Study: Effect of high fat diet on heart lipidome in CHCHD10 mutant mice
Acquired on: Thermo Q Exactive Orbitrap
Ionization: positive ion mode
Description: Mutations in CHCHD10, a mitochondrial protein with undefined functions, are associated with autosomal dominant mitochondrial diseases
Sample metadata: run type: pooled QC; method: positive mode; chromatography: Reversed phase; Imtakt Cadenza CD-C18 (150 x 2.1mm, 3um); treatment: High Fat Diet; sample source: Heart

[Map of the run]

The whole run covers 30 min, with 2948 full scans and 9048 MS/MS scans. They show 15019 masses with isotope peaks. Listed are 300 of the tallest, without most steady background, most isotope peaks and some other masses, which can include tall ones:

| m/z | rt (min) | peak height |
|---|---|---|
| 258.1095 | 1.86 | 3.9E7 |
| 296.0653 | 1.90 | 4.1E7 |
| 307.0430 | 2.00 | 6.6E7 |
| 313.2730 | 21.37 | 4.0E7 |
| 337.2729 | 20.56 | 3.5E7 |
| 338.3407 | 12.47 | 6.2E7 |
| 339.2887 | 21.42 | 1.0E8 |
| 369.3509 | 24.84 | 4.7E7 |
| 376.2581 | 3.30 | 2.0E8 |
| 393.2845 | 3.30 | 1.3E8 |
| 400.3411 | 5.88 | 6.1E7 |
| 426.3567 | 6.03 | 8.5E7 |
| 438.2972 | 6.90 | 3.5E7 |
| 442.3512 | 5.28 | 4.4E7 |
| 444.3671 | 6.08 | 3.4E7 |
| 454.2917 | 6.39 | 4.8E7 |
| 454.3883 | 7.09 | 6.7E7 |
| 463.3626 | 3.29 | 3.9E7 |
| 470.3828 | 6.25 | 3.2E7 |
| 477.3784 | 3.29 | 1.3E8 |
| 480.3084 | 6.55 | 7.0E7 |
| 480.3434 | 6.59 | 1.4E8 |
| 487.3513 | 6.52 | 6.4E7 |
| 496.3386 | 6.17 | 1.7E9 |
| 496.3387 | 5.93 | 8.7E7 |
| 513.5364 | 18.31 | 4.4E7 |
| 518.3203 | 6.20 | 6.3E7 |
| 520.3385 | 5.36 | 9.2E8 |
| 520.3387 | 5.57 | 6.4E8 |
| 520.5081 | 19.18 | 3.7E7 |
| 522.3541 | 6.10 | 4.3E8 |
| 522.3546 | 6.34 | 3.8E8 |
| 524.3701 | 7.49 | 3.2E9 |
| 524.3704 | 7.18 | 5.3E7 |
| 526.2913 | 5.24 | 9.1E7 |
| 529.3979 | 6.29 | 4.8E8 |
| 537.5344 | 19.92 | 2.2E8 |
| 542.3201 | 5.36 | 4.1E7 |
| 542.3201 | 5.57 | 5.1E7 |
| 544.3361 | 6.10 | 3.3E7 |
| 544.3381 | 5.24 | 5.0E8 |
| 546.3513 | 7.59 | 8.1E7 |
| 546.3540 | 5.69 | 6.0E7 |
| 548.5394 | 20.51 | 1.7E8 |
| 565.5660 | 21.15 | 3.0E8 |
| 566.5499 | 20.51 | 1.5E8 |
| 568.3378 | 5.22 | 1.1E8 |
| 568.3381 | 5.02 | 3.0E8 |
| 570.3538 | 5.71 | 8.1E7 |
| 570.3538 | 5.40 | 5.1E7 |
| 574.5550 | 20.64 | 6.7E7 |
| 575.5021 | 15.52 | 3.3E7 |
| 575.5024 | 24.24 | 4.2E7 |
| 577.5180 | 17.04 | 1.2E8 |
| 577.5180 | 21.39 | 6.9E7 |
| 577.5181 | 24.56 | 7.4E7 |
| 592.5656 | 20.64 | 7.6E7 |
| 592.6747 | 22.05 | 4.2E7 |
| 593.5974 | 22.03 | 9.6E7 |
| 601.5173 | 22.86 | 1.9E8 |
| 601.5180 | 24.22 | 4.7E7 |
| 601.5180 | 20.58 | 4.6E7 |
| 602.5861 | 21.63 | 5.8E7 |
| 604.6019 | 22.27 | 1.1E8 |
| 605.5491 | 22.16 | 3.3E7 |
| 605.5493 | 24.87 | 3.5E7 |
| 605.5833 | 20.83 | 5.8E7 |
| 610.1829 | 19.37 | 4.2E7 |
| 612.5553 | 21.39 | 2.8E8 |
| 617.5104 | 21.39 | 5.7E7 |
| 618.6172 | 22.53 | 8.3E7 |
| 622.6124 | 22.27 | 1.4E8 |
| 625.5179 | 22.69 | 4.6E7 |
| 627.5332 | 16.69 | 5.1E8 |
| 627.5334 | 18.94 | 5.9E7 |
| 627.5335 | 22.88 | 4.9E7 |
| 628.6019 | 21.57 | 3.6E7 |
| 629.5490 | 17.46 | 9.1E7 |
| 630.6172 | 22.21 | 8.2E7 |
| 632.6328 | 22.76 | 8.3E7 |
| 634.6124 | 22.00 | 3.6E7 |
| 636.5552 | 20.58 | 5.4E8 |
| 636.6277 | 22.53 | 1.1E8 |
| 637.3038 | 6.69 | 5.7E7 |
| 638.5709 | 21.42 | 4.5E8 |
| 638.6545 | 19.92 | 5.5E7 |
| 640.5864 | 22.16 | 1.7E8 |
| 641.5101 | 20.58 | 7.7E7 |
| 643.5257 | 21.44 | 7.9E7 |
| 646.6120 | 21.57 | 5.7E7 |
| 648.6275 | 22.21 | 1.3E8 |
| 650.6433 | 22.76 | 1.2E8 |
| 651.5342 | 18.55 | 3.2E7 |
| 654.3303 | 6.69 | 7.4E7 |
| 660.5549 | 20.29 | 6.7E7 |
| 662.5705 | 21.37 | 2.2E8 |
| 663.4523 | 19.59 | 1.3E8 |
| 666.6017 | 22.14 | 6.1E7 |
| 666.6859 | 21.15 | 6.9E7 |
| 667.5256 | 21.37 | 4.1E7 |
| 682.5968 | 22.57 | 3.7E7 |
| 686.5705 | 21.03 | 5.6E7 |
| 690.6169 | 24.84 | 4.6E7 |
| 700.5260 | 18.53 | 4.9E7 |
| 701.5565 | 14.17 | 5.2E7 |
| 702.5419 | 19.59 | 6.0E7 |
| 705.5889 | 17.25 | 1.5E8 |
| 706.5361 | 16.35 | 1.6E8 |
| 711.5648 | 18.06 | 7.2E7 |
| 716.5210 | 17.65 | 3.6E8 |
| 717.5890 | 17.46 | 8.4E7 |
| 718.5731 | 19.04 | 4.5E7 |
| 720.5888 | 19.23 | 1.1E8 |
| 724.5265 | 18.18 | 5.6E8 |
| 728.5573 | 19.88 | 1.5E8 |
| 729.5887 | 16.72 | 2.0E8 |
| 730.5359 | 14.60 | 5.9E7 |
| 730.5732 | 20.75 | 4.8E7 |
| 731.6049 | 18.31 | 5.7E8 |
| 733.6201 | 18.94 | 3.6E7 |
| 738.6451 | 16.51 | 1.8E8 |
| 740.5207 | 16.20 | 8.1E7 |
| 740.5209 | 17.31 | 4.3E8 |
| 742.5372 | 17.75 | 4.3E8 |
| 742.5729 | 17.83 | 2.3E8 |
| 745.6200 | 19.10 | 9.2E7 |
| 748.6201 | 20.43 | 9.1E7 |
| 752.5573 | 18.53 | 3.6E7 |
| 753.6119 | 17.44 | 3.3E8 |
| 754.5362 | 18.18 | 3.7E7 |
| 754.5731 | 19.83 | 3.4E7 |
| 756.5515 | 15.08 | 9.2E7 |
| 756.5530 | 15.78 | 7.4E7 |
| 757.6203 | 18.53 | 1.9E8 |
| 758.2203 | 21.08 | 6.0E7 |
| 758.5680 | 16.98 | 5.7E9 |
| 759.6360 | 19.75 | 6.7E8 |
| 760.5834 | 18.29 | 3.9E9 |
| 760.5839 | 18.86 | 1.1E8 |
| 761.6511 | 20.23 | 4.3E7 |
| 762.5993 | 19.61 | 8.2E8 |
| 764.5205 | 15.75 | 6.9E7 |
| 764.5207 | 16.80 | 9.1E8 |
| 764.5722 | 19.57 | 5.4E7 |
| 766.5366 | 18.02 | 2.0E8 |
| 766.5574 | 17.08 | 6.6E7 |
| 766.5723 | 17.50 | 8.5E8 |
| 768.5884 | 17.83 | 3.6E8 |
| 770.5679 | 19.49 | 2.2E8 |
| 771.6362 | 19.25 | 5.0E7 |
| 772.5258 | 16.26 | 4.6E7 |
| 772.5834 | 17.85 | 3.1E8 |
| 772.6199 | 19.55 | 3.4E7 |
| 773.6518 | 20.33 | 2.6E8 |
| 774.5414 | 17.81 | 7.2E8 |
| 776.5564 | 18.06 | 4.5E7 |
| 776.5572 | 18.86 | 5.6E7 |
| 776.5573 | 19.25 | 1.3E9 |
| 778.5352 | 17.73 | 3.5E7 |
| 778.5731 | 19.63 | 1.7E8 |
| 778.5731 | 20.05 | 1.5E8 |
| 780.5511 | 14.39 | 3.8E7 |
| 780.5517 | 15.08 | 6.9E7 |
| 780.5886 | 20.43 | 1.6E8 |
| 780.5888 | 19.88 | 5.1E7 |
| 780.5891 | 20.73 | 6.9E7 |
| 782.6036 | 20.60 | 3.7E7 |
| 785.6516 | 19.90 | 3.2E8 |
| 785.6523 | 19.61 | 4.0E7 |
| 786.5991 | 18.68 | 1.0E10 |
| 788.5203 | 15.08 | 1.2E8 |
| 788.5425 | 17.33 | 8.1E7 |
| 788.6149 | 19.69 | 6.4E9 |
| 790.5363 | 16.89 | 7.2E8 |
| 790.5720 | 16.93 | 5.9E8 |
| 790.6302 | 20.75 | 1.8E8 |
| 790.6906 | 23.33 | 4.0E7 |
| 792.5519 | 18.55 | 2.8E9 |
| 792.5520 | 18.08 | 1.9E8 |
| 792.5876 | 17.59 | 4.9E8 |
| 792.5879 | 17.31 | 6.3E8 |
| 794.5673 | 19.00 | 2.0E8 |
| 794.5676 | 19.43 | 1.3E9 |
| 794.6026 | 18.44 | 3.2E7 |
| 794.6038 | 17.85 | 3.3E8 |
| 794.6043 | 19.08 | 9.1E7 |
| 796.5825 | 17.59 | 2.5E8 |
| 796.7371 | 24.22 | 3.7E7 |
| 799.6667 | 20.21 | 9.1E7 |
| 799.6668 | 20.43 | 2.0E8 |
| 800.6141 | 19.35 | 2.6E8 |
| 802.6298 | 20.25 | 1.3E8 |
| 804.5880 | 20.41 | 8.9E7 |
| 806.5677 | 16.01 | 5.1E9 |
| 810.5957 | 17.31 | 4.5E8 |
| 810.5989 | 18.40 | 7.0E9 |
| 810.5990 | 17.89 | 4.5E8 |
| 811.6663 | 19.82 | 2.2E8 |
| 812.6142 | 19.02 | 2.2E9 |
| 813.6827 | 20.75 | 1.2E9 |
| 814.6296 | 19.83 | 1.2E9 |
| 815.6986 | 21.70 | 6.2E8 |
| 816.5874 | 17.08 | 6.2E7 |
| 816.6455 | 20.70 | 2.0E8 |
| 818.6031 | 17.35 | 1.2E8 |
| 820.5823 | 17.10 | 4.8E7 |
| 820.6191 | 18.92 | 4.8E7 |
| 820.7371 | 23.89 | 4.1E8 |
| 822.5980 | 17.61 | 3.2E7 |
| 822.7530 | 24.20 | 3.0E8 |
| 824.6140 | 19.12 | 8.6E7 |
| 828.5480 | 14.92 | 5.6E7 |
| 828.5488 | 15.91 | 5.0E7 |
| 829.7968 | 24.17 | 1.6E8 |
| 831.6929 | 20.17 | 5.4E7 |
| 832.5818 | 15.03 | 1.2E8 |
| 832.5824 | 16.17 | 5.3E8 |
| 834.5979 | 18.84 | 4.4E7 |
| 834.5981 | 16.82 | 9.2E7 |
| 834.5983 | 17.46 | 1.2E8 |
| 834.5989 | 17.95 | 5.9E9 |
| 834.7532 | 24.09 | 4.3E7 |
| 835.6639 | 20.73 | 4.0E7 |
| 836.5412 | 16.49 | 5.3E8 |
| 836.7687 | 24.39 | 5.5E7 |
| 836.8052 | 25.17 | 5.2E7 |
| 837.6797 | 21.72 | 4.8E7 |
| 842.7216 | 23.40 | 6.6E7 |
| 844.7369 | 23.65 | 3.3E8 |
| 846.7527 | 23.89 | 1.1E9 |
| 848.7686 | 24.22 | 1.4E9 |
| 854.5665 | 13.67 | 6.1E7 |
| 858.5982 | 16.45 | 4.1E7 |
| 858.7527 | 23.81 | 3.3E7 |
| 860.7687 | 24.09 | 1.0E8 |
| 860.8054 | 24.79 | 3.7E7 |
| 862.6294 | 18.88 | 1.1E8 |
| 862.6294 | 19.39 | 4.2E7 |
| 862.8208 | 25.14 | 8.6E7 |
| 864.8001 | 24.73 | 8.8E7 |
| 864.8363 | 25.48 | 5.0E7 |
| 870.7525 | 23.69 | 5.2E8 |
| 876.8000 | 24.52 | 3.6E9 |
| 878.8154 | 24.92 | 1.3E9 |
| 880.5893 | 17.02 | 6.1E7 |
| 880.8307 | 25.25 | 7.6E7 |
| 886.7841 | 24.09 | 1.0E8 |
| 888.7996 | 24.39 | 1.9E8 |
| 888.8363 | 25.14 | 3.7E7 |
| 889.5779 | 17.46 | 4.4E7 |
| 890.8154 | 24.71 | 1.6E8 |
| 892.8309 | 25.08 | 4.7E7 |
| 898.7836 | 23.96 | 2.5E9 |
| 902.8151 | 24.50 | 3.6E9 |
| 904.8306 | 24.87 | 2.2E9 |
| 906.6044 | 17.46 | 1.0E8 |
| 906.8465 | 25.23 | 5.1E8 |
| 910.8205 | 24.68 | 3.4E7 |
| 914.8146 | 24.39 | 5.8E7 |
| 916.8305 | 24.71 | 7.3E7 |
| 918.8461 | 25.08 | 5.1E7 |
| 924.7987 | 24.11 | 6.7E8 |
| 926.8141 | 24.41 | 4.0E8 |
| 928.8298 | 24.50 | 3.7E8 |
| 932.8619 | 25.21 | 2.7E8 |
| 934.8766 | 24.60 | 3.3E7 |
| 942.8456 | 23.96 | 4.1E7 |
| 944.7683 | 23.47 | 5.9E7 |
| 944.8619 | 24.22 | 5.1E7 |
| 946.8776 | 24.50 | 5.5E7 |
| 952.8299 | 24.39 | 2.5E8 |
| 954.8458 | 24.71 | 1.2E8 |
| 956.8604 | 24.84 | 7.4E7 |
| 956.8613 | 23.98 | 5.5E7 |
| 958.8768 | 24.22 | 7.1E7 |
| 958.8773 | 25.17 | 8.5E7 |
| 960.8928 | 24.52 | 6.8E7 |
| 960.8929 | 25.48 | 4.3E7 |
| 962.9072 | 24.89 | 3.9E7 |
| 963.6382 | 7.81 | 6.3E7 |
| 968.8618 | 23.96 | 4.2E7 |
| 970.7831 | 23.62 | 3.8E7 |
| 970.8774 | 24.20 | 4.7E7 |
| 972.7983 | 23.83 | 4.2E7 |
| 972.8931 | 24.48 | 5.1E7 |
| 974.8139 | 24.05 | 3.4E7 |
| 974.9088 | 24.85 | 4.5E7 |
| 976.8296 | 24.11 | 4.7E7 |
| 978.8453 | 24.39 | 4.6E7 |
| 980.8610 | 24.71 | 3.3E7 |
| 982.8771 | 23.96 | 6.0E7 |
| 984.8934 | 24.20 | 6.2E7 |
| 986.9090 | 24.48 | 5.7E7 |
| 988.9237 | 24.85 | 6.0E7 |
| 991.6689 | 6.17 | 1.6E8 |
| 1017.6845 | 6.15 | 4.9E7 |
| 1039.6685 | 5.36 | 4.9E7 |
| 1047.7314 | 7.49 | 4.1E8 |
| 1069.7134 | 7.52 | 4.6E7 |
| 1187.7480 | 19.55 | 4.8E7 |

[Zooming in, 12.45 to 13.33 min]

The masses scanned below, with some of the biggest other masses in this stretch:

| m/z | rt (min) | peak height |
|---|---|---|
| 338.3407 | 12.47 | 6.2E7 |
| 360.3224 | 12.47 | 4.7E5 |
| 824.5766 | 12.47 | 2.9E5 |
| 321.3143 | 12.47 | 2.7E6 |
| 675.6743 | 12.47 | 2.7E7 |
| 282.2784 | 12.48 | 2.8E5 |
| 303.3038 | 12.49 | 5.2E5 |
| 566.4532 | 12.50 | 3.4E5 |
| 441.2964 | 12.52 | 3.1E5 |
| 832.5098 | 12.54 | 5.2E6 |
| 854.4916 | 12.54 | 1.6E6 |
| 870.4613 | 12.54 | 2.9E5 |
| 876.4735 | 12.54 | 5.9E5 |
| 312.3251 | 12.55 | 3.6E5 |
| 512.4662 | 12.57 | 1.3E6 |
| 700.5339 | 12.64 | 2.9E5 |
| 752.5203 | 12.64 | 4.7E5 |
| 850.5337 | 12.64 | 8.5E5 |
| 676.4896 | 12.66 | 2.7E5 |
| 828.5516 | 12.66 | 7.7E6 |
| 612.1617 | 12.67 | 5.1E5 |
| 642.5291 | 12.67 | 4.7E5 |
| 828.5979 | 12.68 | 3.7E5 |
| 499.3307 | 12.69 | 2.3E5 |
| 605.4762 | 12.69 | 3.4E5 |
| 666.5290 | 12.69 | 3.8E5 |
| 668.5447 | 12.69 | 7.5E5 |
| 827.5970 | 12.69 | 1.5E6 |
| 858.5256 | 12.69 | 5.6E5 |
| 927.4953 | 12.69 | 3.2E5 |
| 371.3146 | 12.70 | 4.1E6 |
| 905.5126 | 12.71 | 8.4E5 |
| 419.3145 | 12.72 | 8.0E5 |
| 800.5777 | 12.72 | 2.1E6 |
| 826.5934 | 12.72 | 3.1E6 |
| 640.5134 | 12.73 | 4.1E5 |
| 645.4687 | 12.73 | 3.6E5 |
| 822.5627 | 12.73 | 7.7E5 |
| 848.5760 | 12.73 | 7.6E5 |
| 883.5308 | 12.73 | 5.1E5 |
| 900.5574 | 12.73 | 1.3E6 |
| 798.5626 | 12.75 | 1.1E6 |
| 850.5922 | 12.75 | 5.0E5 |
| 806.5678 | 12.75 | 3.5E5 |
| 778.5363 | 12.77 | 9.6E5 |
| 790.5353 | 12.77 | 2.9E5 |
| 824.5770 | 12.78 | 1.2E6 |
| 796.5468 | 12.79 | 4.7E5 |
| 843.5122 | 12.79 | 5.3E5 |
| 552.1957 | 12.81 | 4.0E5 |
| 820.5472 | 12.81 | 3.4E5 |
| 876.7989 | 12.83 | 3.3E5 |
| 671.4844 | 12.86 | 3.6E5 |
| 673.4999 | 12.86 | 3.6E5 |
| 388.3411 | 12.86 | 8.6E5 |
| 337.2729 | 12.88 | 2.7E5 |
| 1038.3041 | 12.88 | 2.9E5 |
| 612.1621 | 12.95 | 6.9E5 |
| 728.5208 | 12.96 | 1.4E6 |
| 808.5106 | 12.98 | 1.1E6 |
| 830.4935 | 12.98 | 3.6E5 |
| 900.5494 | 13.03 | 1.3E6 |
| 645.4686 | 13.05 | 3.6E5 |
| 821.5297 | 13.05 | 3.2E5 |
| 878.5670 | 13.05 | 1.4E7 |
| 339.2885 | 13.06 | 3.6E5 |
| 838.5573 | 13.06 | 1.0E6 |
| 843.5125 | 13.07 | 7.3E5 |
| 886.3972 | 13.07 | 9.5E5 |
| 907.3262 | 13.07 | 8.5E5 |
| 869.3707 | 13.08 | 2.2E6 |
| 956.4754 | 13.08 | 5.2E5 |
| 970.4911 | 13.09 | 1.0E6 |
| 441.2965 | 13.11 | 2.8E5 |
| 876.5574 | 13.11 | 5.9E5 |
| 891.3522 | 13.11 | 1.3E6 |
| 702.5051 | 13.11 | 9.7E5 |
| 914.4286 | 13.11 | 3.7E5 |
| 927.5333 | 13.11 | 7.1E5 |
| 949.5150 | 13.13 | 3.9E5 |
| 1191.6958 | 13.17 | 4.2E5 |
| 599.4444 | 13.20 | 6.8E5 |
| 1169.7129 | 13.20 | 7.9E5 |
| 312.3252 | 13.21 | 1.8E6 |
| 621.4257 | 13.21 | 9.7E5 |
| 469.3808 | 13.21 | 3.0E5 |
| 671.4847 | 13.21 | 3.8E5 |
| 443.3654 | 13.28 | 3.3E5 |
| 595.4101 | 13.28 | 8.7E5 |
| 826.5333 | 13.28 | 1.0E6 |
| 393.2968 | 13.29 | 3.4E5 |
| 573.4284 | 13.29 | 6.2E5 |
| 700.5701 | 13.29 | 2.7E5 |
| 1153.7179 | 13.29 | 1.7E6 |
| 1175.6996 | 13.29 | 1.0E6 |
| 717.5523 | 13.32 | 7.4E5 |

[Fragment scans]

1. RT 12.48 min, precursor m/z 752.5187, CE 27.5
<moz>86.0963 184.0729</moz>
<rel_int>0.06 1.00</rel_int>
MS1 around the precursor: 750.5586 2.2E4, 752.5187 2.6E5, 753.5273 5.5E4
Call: PC 34:5, C42H74NO8P, [M+H]+; phosphatidylcholine by its class-specific fragments.
Peak formulas, by exact mass:
86.0963 C5H12N+

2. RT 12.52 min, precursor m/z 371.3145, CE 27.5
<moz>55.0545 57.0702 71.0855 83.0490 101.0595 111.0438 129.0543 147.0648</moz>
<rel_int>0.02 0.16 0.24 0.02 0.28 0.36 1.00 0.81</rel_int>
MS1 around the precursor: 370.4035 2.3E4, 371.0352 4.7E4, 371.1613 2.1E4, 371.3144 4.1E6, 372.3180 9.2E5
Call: Level 2: Di(2-ethylhexyl) adipate | C22H42O4 | [M+H]+ | CCCCC(CC)COC(=O)CCCCC(=O)OCC(CC)CCCC.
Peak formulas, by exact mass:
147.0648 C6H11O4+
129.0543 C6H9O3+
111.0438 C6H7O2+
101.0595 C5H9O2+
71.0855 C5H11+
57.0702 C4H9+ from *CCCC
55.0545 C4H7+

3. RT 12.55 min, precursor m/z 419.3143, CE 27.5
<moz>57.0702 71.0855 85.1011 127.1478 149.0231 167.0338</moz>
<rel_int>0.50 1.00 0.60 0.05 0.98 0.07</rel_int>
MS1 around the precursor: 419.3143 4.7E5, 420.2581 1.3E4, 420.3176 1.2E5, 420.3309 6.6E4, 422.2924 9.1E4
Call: C26H43O4+ fits the precursor's mass; [M+H]+ of C26H42O4. Structure not assigned.
Peak formulas, by exact mass:
167.0338 C8H7O4+
149.0231 C8H5O3+
127.1478 C9H19+
85.1011 C6H13+
71.0855 C5H11+
57.0702 C4H9+

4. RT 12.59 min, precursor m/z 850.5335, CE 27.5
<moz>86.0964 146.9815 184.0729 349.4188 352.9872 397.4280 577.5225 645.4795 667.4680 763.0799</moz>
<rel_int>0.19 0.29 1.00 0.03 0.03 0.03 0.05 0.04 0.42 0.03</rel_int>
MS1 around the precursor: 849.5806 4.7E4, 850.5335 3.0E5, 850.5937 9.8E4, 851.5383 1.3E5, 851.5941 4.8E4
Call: Composition C48H78NNaO8P+; not identified further. Estimated probability 0.97.
Peak formulas, by exact mass:
146.9815 C2H5NaO4P+
86.0964 C5H12N+

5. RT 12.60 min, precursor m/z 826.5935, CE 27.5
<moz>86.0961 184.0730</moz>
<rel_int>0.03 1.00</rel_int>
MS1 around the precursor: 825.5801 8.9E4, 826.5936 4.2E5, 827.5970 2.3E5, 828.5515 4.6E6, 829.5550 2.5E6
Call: Likely formula C46H84NO9P ([M+H]+, ion C46H85NO9P+). Estimated probability 0.76. Class: Glycerophospholipids.

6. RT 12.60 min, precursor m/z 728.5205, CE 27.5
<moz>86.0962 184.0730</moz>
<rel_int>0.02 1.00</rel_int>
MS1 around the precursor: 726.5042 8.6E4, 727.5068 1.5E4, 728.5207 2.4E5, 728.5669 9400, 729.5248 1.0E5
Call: phosphatidylcholine; PC 32:3; C40H74NO8P; [M+H]+.

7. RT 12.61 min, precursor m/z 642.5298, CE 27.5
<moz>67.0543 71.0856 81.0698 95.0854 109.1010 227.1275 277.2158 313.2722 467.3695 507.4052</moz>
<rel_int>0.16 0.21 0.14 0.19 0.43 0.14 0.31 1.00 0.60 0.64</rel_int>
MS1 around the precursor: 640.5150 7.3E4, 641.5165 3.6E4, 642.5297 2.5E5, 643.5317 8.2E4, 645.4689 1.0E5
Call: Best ion formula, uncertain: C37H72NO7+. Estimated probability 0.69.
Peak formulas, by exact mass:
313.2722 C19H37O3+
277.2158 C18H29O2+
227.1275 C12H19O4+
109.1010 C8H13+
95.0854 C7H11+
81.0698 C6H9+
71.0856 C5H11+
67.0543 C5H7+

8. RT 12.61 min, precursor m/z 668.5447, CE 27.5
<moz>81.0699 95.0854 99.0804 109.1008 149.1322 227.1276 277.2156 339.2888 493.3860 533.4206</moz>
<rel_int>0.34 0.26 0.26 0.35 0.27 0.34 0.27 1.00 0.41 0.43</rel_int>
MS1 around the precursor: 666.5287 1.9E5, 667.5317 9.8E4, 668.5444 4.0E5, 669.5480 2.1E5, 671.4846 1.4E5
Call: Best ion formula, uncertain: C39H74NO7+.
Peak formulas, by exact mass:
339.2888 C21H39O3+
277.2156 C18H29O2+
227.1276 C12H19O4+
149.1322 C11H17+
109.1008 C8H13+
99.0804 C6H11O+
95.0854 C7H11+
81.0699 C6H9+

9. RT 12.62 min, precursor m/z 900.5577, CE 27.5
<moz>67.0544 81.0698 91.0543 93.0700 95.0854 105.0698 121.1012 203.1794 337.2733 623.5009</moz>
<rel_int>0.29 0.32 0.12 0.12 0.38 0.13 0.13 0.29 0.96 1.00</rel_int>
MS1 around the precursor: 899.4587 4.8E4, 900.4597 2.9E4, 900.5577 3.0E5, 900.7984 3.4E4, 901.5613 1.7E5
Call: Level 3: PI 38:6 | C47H79O13P | [M+NH4]+.
Peak formulas, by exact mass:
337.2733 C21H37O3+
203.1794 C15H23+
121.1012 C9H13+
105.0698 C8H9+
95.0854 C7H11+
93.0700 C7H9+
91.0543 C7H7+
81.0698 C6H9+
67.0544 C5H7+

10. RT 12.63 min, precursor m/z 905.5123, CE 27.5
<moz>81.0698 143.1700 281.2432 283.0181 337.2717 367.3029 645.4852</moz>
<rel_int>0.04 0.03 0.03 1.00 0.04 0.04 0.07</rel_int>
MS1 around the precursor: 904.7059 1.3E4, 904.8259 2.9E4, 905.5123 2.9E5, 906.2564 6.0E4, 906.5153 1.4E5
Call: Appears at about the same time as scan 9, and together they fit one molecule, C47H79O13P, as [M+NH4]+ there and [M+Na]+ here. [M+Na]+ of PI 38:6, C47H79O13P. Estimated probability 0.94.
Peak formulas, by exact mass:
283.0181 C6H13NaO9P+
81.0698 C6H9+

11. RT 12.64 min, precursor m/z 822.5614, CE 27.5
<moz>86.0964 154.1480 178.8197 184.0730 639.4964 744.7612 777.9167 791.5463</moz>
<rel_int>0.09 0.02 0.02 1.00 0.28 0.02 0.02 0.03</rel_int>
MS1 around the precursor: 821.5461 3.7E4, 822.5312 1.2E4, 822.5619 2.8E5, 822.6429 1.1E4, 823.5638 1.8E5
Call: Likely the lipid PC 38:6;O (C46H80NO9P, [M+H]+). Estimated probability 0.86.
Peak formulas, by exact mass:
86.0964 C5H12N+

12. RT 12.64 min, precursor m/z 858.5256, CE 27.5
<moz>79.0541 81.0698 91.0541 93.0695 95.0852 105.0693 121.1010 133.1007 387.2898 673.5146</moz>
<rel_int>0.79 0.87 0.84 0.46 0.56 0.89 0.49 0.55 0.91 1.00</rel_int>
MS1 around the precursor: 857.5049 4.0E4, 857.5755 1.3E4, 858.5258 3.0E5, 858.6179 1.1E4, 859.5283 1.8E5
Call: Fragments are those of a phosphatidylserine. Mass fits PS 42:9, C48H76NO10P, as [M+H]+.
Peak formulas, by exact mass:
387.2898 C25H39O3+
133.1007 C10H13+
121.1010 C9H13+
105.0693 C8H9+
95.0852 C7H11+
93.0695 C7H9+
91.0541 C7H7+
81.0698 C6H9+
79.0541 C6H7+

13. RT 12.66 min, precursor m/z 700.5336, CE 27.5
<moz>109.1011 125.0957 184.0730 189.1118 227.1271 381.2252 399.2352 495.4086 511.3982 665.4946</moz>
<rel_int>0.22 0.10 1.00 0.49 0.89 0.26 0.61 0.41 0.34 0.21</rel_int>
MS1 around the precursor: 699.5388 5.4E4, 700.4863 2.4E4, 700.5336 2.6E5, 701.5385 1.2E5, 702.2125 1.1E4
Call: Fragments with one fitting formula: 125.0957 C8H13O+, 109.1011 C8H13+.

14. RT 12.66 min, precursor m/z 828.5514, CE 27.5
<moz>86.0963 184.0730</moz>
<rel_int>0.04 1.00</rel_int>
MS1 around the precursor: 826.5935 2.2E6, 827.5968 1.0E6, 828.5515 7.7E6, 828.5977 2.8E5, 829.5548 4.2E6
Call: Likely formula C48H78NO8P ([M+H]+, ion C48H79NO8P+). Estimated probability 0.91. Class: Glycerophospholipids.

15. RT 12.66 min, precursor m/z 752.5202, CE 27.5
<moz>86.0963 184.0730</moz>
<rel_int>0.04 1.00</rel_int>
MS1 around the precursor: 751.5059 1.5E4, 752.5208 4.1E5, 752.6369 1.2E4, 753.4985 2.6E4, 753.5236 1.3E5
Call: Composition C42H75NO8P+; not identified further. Estimated probability 0.91.
Peak formulas, by exact mass:
86.0963 C5H12N+

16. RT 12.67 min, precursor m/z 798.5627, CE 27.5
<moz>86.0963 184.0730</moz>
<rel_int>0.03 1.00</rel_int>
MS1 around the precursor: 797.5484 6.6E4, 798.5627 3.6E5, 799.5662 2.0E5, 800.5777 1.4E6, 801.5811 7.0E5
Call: Likely formula C44H80NO9P ([M+H]+, ion C44H81NO9P+). Estimated probability 0.87. Class: Glycerophospholipids.

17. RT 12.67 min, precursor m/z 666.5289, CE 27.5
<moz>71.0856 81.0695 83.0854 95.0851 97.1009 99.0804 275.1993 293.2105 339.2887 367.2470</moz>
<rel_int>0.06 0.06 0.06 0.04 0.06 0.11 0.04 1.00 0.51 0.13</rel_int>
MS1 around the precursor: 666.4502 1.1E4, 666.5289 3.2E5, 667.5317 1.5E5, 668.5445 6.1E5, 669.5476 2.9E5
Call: Composition C39H72NO7+; not identified further. Estimated probability 0.93.
Peak formulas, by exact mass:
367.2470 C21H35O5+
339.2887 C21H39O3+
293.2105 C18H29O3+
275.1993 C18H27O2+
99.0804 C6H11O+
97.1009 C7H13+
83.0854 C6H11+
81.0695 C6H9+
71.0856 C5H11+

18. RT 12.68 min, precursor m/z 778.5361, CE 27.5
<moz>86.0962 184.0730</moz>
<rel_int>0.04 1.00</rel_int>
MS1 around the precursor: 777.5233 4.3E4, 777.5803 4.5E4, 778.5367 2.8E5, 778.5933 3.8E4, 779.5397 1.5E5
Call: Likely formula C44H76NO8P ([M+H]+, ion C44H77NO8P+). Estimated probability 0.95. Class: Glycerophospholipids.

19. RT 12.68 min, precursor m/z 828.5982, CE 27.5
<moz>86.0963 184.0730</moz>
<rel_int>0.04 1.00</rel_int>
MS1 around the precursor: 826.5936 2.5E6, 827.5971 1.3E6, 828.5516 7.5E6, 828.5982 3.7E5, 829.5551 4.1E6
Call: Best ion formula, uncertain: C46H85NO9P+. The selected precursor is its M+2 isotope peak. Estimated probability 0.50. The spectrum may be mixed.

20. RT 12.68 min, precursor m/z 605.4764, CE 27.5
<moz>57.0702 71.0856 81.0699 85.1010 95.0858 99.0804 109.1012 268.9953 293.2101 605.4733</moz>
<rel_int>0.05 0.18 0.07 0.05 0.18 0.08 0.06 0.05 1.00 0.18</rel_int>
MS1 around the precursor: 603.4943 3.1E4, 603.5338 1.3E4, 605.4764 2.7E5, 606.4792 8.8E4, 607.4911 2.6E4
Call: Best ion formula, uncertain: C37H65O6+. Estimated probability 0.85.
Peak formulas, by exact mass:
605.4733 precursor
293.2101 C18H29O3+
109.1012 C8H13+
99.0804 C6H11O+
95.0858 C7H11+
85.1010 C6H13+
81.0699 C6H9+
71.0856 C5H11+
57.0702 C4H9+

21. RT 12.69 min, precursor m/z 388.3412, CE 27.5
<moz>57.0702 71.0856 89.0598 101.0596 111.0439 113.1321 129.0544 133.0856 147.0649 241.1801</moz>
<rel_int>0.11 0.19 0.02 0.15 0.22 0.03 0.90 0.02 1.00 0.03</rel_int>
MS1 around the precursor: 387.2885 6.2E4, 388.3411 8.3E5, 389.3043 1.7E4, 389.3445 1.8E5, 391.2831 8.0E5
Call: Composition C22H46NO4+; not identified further. Estimated probability 1.00. Class: Fatty Acyls.
Peak formulas, by exact mass:
147.0649 C6H11O4+
129.0544 C6H9O3+
111.0439 C6H7O2+
101.0596 C5H9O2+
71.0856 C5H11+
57.0702 C4H9+

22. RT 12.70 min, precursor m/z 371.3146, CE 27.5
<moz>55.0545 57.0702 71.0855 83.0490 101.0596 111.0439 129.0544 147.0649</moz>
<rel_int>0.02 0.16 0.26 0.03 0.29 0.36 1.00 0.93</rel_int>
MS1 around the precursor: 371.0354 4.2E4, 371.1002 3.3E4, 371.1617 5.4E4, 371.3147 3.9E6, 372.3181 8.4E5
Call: C22H42O4, seen as [M+H]+. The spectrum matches Di(2-ethylhexyl) adipate, CCCCC(CC)COC(=O)CCCCC(=O)OCC(CC)CCCC (MSI level 2).
Peak formulas, by exact mass:
147.0649 C6H11O4+
129.0544 C6H9O3+
111.0439 C6H7O2+
101.0596 C5H9O2+
71.0855 C5H11+
57.0702 C4H9+ from *CCCC
55.0545 C4H7+

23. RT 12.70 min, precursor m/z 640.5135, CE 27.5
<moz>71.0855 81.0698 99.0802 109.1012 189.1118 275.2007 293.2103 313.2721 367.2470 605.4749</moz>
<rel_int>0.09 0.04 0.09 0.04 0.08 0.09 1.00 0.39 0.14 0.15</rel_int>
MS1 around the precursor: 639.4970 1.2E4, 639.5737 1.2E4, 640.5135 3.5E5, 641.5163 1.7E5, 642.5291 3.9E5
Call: Composition C37H70NO7+; not identified further. Estimated probability 0.96. Class: Glycerolipids.
Peak formulas, by exact mass:
605.4749 C37H65O6+ (H2O + NH3 lost)
367.2470 C21H35O5+
313.2721 C19H37O3+
293.2103 C18H29O3+
275.2007 C18H27O2+
189.1118 C9H17O4+
109.1012 C8H13+
99.0802 C6H11O+
71.0855 C5H11+

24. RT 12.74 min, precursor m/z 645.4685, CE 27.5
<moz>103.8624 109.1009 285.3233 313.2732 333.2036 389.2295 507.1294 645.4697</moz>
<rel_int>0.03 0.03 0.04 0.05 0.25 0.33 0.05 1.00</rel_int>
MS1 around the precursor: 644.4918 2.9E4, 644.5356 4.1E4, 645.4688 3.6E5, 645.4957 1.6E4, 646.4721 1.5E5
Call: Appears at about the same time as scan 23, and the two masses fit one molecule, C37H66O7, as [M+NH4]+ there and [M+Na]+ here. That would make the ion C37H66NaO7+.
Peak formulas, by exact mass:
645.4697 precursor
389.2295 C21H34NaO5+
333.2036 C18H30NaO4+
313.2732 C19H37O3+
109.1009 C8H13+

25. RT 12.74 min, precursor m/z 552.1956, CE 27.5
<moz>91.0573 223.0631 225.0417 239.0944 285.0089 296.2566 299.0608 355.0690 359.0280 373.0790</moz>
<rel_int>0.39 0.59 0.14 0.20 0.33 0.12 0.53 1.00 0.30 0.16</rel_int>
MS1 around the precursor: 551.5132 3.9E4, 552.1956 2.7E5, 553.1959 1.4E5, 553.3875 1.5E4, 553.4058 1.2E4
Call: Likely siloxane background ion. Estimated probability 0.95.

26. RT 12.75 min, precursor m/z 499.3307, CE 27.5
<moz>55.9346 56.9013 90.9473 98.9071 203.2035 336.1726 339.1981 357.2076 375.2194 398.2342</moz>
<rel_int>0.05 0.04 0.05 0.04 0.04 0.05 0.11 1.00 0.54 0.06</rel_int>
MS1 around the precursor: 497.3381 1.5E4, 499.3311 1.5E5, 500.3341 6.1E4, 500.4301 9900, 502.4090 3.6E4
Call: Candidate ion formulas, none certain: C33H43N2O2+, score 0.62. If right, neutral C33H42N2O2, [M+H]+.

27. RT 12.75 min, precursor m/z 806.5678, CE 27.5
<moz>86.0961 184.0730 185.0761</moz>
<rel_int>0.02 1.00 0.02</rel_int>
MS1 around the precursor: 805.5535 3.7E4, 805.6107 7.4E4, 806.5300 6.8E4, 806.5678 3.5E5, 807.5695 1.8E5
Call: [M+H]+ of PC 38:6, C46H80NO8P (rule-based lipid annotation). Sum composition; the individual chains are not resolved.

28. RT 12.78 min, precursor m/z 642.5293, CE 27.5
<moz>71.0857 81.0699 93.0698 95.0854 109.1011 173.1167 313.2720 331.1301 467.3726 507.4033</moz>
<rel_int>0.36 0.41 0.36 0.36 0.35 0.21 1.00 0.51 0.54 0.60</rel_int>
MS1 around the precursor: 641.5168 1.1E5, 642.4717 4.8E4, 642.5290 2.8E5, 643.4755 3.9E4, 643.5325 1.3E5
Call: Best ion formula, uncertain: C37H72NO7+. Estimated probability 0.69.
Peak formulas, by exact mass:
467.3726 C28H51O5+
173.1167 C9H17O3+
109.1011 C8H13+
95.0854 C7H11+
93.0698 C7H9+
81.0699 C6H9+
71.0857 C5H11+

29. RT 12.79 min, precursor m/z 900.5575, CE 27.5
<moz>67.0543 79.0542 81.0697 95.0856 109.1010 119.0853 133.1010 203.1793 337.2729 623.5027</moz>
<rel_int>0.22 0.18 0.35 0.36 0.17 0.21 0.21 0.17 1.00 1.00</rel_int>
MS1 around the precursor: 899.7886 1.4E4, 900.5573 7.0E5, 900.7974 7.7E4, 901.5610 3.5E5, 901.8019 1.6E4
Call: PI 38:6, C47H79O13P, [M+NH4]+; phosphatidylinositol by its class-specific fragments.
Peak formulas, by exact mass:
623.5027 C41H67O4+
337.2729 C21H37O3+
203.1793 C15H23+
133.1010 C10H13+
119.0853 C9H11+
109.1010 C8H13+
95.0856 C7H11+
81.0697 C6H9+
79.0542 C6H7+
67.0543 C5H7+

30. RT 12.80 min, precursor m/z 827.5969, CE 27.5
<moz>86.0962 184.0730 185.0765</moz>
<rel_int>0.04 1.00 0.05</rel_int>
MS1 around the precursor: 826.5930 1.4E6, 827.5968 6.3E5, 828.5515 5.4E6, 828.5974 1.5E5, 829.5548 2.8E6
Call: Likely the lipid PC 38:4;O (C46H84NO9P, [M+H]+). The selected precursor is its M+1 isotope peak. Estimated probability 0.74.

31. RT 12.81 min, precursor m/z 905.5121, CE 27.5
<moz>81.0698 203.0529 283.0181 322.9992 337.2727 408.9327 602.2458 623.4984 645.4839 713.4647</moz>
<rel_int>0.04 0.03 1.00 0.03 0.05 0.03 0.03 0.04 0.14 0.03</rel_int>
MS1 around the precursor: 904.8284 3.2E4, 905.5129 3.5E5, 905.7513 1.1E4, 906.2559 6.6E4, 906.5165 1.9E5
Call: Elutes with scan 9, and the two masses fit one molecule, C47H79O13P, as [M+NH4]+ there and [M+Na]+ here. [M+Na]+ of PI 38:6, C47H79O13P. Estimated probability 0.95.
Peak formulas, by exact mass:
337.2727 C21H37O3+
283.0181 C6H13NaO9P+
81.0698 C6H9+

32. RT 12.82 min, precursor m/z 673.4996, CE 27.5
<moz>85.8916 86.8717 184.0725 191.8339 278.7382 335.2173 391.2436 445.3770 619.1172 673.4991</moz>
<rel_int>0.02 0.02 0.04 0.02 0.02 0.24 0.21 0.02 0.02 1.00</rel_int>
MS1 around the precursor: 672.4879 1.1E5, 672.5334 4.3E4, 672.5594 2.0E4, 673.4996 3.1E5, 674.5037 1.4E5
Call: Best ion formula, uncertain: C39H70NaO7+. Another ion of the same compound would help confirm this.

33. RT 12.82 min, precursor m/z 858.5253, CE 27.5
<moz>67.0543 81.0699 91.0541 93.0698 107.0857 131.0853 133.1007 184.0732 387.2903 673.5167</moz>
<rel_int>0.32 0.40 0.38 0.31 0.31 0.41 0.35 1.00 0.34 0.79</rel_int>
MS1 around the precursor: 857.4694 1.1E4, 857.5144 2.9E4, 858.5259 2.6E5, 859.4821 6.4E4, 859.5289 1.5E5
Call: Level 3: PS 42:9 | C48H76NO10P | [M+H]+. Sum composition; the individual chains are not resolved.
Peak formulas, by exact mass:
387.2903 C25H39O3+
133.1007 C10H13+
131.0853 C10H11+
107.0857 C8H11+
93.0698 C7H9+
91.0541 C7H7+
81.0699 C6H9+
67.0543 C5H7+

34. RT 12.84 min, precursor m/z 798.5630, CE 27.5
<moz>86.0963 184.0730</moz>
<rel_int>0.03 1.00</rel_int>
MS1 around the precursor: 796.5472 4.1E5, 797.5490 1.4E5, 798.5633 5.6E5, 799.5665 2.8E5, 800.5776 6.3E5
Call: [M+H]+ of PC 36:4;O, C44H80NO9P. Estimated probability 0.98.

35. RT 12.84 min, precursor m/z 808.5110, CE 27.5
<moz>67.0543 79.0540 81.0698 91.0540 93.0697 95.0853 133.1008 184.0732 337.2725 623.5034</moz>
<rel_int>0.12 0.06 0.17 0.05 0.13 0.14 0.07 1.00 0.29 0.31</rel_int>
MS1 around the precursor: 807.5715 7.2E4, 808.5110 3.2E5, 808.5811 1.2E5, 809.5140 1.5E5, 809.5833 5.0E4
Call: Lipid: PS 38:6 (C44H74NO10P, [M+H]+). Only the total of carbons and double bonds is known.
Peak formulas, by exact mass:
623.5034 C41H67O4+
337.2725 C21H37O3+
133.1008 C10H13+
95.0853 C7H11+
93.0697 C7H9+
91.0540 C7H7+
81.0698 C6H9+
79.0540 C6H7+
67.0543 C5H7+

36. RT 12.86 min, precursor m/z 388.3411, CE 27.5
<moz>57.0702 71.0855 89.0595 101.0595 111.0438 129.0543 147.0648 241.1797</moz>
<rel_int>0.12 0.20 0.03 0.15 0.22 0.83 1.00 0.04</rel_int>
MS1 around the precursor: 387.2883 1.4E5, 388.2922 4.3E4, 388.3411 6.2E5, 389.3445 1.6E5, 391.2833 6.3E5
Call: Composition C22H46NO4+; not identified further. Estimated probability 1.00.
Peak formulas, by exact mass:
147.0648 C6H11O4+
129.0543 C6H9O3+
111.0438 C6H7O2+
101.0595 C5H9O2+
71.0855 C5H11+
57.0702 C4H9+

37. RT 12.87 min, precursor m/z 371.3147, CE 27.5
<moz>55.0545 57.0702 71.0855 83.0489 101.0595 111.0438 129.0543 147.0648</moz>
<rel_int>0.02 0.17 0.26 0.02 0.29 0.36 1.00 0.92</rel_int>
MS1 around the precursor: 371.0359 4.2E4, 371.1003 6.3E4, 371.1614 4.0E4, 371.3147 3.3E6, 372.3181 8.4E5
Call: [M+H]+ of Di(2-ethylhexyl) adipate (C22H42O4); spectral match. CCCCC(CC)COC(=O)CCCCC(=O)OCC(CC)CCCC.
Peak formulas, by exact mass:
147.0648 C6H11O4+
129.0543 C6H9O3+
111.0438 C6H7O2+
101.0595 C5H9O2+
71.0855 C5H11+
57.0702 C4H9+ from *CCCC
55.0545 C4H7+

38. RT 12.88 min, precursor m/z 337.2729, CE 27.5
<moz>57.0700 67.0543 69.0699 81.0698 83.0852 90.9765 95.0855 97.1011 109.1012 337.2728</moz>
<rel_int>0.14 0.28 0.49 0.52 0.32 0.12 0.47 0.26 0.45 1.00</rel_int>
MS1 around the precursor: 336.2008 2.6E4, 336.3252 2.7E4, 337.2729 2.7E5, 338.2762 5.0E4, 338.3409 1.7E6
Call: Composition C21H37O3+; not identified further. Possibly formed in the source. Estimated probability 1.00.
Peak formulas, by exact mass:
337.2728 precursor
109.1012 C8H13+
97.1011 C7H13+
95.0855 C7H11+
83.0852 C6H11+
81.0698 C6H9+
69.0699 C5H9+
67.0543 C5H7+
57.0700 C4H9+

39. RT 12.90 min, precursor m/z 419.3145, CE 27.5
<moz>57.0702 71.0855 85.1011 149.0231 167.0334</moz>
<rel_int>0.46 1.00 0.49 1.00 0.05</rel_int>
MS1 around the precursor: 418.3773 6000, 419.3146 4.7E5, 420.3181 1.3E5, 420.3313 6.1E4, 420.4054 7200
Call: C26H43O4+ fits the precursor's mass; [M+H]+ of C26H42O4. Structure not assigned.
Peak formulas, by exact mass:
167.0334 C8H7O4+
149.0231 C8H5O3+
85.1011 C6H13+
71.0855 C5H11+
57.0702 C4H9+

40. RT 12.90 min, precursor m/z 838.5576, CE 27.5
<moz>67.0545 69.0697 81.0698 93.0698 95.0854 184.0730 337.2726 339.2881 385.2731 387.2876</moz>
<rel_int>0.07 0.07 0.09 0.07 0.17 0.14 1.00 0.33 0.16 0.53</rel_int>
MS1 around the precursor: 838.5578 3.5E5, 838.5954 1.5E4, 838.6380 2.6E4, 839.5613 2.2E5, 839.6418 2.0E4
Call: Composition C46H81NO10P+; not identified further. Estimated probability 0.94. Class: Glycerophospholipids.
Peak formulas, by exact mass:
387.2876 C25H39O3+
385.2731 C25H37O3+
339.2881 C21H39O3+
337.2726 C21H37O3+
95.0854 C7H11+
93.0698 C7H9+
81.0698 C6H9+
69.0697 C5H9+
67.0545 C5H7+

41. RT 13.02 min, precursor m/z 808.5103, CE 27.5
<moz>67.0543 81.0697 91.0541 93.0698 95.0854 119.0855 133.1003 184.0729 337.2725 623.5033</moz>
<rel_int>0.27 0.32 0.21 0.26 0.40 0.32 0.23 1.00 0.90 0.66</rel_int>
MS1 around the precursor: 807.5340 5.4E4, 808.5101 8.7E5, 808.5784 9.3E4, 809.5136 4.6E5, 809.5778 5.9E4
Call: PS 38:6, C44H74NO10P, [M+H]+; phosphatidylserine by its class-specific fragments.
Peak formulas, by exact mass:
623.5033 C41H67O4+
337.2725 C21H37O3+
133.1003 C10H13+
119.0855 C9H11+
95.0854 C7H11+
93.0698 C7H9+
91.0541 C7H7+
81.0697 C6H9+
67.0543 C5H7+

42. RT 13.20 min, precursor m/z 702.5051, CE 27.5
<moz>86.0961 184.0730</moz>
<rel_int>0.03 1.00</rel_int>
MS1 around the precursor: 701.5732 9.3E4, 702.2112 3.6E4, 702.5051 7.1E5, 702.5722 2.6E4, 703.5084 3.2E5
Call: Likely formula C38H72NO8P ([M+H]+, ion C38H73NO8P+). Estimated probability 0.90. Class: Glycerophospholipids.

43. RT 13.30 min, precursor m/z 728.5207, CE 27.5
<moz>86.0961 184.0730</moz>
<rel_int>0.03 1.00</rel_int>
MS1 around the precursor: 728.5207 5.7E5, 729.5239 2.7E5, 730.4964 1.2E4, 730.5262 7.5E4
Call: [M+H]+ of PC 32:3, C40H74NO8P. Estimated probability 0.97.

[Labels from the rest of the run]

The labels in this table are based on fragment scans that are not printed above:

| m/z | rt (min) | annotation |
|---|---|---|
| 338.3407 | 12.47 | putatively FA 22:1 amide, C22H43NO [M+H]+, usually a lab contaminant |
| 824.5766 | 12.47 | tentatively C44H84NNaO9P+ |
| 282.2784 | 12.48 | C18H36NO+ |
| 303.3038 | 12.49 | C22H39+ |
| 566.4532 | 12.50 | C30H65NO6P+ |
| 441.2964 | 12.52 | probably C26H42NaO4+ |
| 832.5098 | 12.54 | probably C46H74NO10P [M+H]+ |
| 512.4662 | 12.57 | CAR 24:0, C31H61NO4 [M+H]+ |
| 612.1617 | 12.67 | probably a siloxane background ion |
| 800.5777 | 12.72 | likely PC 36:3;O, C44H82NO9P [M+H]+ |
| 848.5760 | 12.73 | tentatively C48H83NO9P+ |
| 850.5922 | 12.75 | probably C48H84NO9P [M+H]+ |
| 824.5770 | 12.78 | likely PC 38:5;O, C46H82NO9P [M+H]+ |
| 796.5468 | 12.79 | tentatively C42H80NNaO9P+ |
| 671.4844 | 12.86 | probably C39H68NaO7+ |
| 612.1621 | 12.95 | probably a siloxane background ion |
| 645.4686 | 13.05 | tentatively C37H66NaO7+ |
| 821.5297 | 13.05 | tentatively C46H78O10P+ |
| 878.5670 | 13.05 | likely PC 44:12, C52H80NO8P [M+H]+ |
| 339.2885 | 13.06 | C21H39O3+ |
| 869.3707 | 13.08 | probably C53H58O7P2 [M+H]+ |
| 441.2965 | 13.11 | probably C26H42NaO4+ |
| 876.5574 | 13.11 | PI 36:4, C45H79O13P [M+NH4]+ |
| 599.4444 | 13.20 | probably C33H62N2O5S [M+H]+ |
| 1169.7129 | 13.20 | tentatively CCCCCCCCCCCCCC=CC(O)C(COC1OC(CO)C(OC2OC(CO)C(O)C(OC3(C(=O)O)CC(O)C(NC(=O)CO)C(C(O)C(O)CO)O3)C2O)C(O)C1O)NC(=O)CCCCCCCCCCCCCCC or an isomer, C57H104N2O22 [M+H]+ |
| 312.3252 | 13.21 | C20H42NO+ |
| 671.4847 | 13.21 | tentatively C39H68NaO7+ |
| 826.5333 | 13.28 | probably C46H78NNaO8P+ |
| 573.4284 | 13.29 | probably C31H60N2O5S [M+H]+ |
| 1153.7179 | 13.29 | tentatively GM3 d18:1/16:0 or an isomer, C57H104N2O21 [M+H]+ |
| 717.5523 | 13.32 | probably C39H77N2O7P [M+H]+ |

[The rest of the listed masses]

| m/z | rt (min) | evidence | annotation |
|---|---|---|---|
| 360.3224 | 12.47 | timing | probably [M+Na]+ of the molecule that gives 338.3407 (putatively FA 22:1 amide), usually a lab contaminant |
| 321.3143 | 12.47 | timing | probably [M+H-NH3]+ of the molecule that gives 338.3407 (putatively FA 22:1 amide), usually a lab contaminant |
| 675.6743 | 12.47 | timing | probably [2M+H]+ of the molecule that gives 338.3407 (putatively FA 22:1 amide), usually a lab contaminant |
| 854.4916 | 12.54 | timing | probably [M+Na]+ of the molecule that gives 832.5098 (C46H74NO10P) |
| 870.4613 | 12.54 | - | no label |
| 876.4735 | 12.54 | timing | probably [M+2Na-H]+ of the molecule that gives 832.5098 (C46H74NO10P) |
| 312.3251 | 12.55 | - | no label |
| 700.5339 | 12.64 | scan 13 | no label |
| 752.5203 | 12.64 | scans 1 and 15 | PC 34:5, C42H74NO8P [M+H]+ |
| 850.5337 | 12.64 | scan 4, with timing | probably [M+Na]+ of the molecule that gives 828.5516 (C48H78NO8P) |
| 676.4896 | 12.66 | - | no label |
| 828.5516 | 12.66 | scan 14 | probably C48H78NO8P [M+H]+ |
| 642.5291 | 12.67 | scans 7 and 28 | tentatively C37H72NO7+ |
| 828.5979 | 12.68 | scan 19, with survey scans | probably an isotope peak of 826.5934 |
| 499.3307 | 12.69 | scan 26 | no label |
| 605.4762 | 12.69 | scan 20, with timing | probably [M+H-H2O]+ of the molecule that gives 640.5134 (C37H66O7) |
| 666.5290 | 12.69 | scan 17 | C39H72NO7+ |
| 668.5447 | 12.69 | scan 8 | tentatively C39H74NO7+ |
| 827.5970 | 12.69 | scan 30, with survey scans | probably an isotope peak of 826.5934 |
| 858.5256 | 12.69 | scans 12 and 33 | PS 42:9, C48H76NO10P [M+H]+ |
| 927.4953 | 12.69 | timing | probably [M+2Na-H]+ of the molecule that gives 900.5574 (PI 38:6) |
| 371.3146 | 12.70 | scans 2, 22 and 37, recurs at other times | putatively Di(2-ethylhexyl) adipate, C22H42O4 [M+H]+, usually a lab contaminant (perhaps background, or a peak's tail) |
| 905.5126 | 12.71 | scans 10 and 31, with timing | probably [M+Na]+ of the molecule that gives 900.5574 (PI 38:6) |
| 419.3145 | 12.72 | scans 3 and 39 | probably C26H42O4 [M+H]+ |
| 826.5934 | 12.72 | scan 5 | probably C46H84NO9P [M+H]+ |
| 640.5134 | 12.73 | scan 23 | C37H70NO7+, which with 645.4687 and 605.4762 fits [M+NH4]+ of C37H66O7 |
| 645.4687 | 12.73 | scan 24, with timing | probably [M+Na]+ of the molecule that gives 640.5134 (C37H66O7) |
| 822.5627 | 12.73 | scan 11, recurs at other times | likely PC 38:6;O, C46H80NO9P [M+H]+ (perhaps background, or a peak's tail) |
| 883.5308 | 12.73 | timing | probably [M+H]+ of the molecule that gives 900.5574 (PI 38:6) |
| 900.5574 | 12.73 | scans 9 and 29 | PI 38:6, C47H79O13P [M+NH4]+ |
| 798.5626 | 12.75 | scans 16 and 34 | PC 36:4;O, C44H80NO9P [M+H]+ |
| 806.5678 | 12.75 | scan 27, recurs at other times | PC 38:6, C46H80NO8P [M+H]+ (perhaps background, or a peak's tail) |
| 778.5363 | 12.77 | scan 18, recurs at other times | probably C44H76NO8P [M+H]+ (perhaps background, or a peak's tail) |
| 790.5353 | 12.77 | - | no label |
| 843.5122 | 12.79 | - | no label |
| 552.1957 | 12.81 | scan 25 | probably a siloxane background ion |
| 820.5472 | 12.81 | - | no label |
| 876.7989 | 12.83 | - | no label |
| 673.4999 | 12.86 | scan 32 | tentatively C39H70NaO7+ |
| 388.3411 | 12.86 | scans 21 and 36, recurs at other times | C22H46NO4+ (perhaps background, or a peak's tail) |
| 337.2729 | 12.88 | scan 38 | C21H37O3+ |
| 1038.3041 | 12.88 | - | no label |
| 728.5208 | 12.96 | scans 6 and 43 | PC 32:3, C40H74NO8P [M+H]+ |
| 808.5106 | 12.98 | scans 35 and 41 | PS 38:6, C44H74NO10P [M+H]+ |
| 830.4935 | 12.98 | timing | probably [M+Na]+ of the molecule that gives 808.5106 (PS 38:6) |
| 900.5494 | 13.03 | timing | probably [M+Na]+ of the molecule that gives 878.5670 (likely PC 44:12) |
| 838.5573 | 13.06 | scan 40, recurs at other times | C46H81NO10P+ (perhaps background, or a peak's tail) |
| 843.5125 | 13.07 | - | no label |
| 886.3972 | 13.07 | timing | probably [M+NH4]+ of the molecule that gives 869.3707 (C53H58O7P2) |
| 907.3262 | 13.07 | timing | probably [M+K]+ of the molecule that gives 869.3707 (C53H58O7P2) |
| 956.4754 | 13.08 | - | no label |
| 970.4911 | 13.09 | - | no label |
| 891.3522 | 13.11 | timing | probably [M+Na]+ of the molecule that gives 869.3707 (C53H58O7P2) |
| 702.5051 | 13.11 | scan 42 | probably C38H72NO8P [M+H]+ |
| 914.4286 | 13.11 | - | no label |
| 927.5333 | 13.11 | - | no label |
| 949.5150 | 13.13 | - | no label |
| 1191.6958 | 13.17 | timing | probably [M+Na]+ of the molecule that gives 1169.7129 (C57H104N2O22) |
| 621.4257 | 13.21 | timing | probably [M+Na]+ of the molecule that gives 599.4444 (C33H62N2O5S) |
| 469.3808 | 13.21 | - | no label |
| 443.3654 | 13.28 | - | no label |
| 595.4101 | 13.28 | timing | probably [M+Na]+ of the molecule that gives 573.4284 (C31H60N2O5S) |
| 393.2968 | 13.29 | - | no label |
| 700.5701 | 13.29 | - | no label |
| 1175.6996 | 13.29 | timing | probably [M+Na]+ of the molecule that gives 1153.7179 (tentatively GM3 d18:1/16:0 or an isomer) |

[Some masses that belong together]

- At 12.47 min, 4 masses probably come from one molecule, putatively FA 22:1 amide (C22H43NO), usually a lab contaminant: 338.3407 [M+H]+, 360.3224 [M+Na]+, 675.6743 [2M+H]+ and 321.3143 [M+H-NH3]+.
- At 12.54 min, 3 masses probably come from one molecule, C46H74NO10P: 832.5098 [M+H]+, 854.4916 [M+Na]+ and 876.4735 [M+2Na-H]+.
- At 12.66 min, 2 masses probably come from one molecule, C48H78NO8P: 828.5516 [M+H]+ and 850.5337 [M+Na]+.
- At 12.73 min, 4 masses probably come from one molecule, PI 38:6 (C47H79O13P): 900.5574 [M+NH4]+, 883.5308 [M+H]+, 905.5126 [M+Na]+ and 927.4953 [M+2Na-H]+.
- At 12.73 min, 3 masses probably come from one molecule, C37H66O7: 640.5134 [M+NH4]+, 645.4687 [M+Na]+ and 605.4762 [M+H-H2O]+.
- At 12.98 min, 2 masses probably come from one molecule, PS 38:6 (C44H74NO10P): 808.5106 [M+H]+ and 830.4935 [M+Na]+.
- At 13.05 min, 2 masses probably come from one molecule, likely PC 44:12 (C52H80NO8P): 878.5670 [M+H]+ and 900.5494 [M+Na]+.
- At 13.08 min, 4 masses probably come from one molecule, C53H58O7P2: 869.3707 [M+H]+, 891.3522 [M+Na]+, 886.3972 [M+NH4]+ and 907.3262 [M+K]+.
- At 13.20 min, 2 masses probably come from one molecule, tentatively CCCCCCCCCCCCCC=CC(O)C(COC1OC(CO)C(OC2OC(CO)C(O)C(OC3(C(=O)O)CC(O)C(NC(=O)CO)C(C(O)C(O)CO)O3)C2O)C(O)C1O)NC(=O)CCCCCCCCCCCCCCC or an isomer (C57H104N2O22): 1169.7129 [M+H]+ and 1191.6958 [M+Na]+.
- At 13.20 min, 2 masses probably come from one molecule, C33H62N2O5S: 599.4444 [M+H]+ and 621.4257 [M+Na]+.
- At 13.29 min, 2 masses probably come from one molecule, tentatively GM3 d18:1/16:0 or an isomer (C57H104N2O21): 1153.7179 [M+H]+ and 1175.6996 [M+Na]+.
- At 13.29 min, 2 masses probably come from one molecule, C31H60N2O5S: 573.4284 [M+H]+ and 595.4101 [M+Na]+.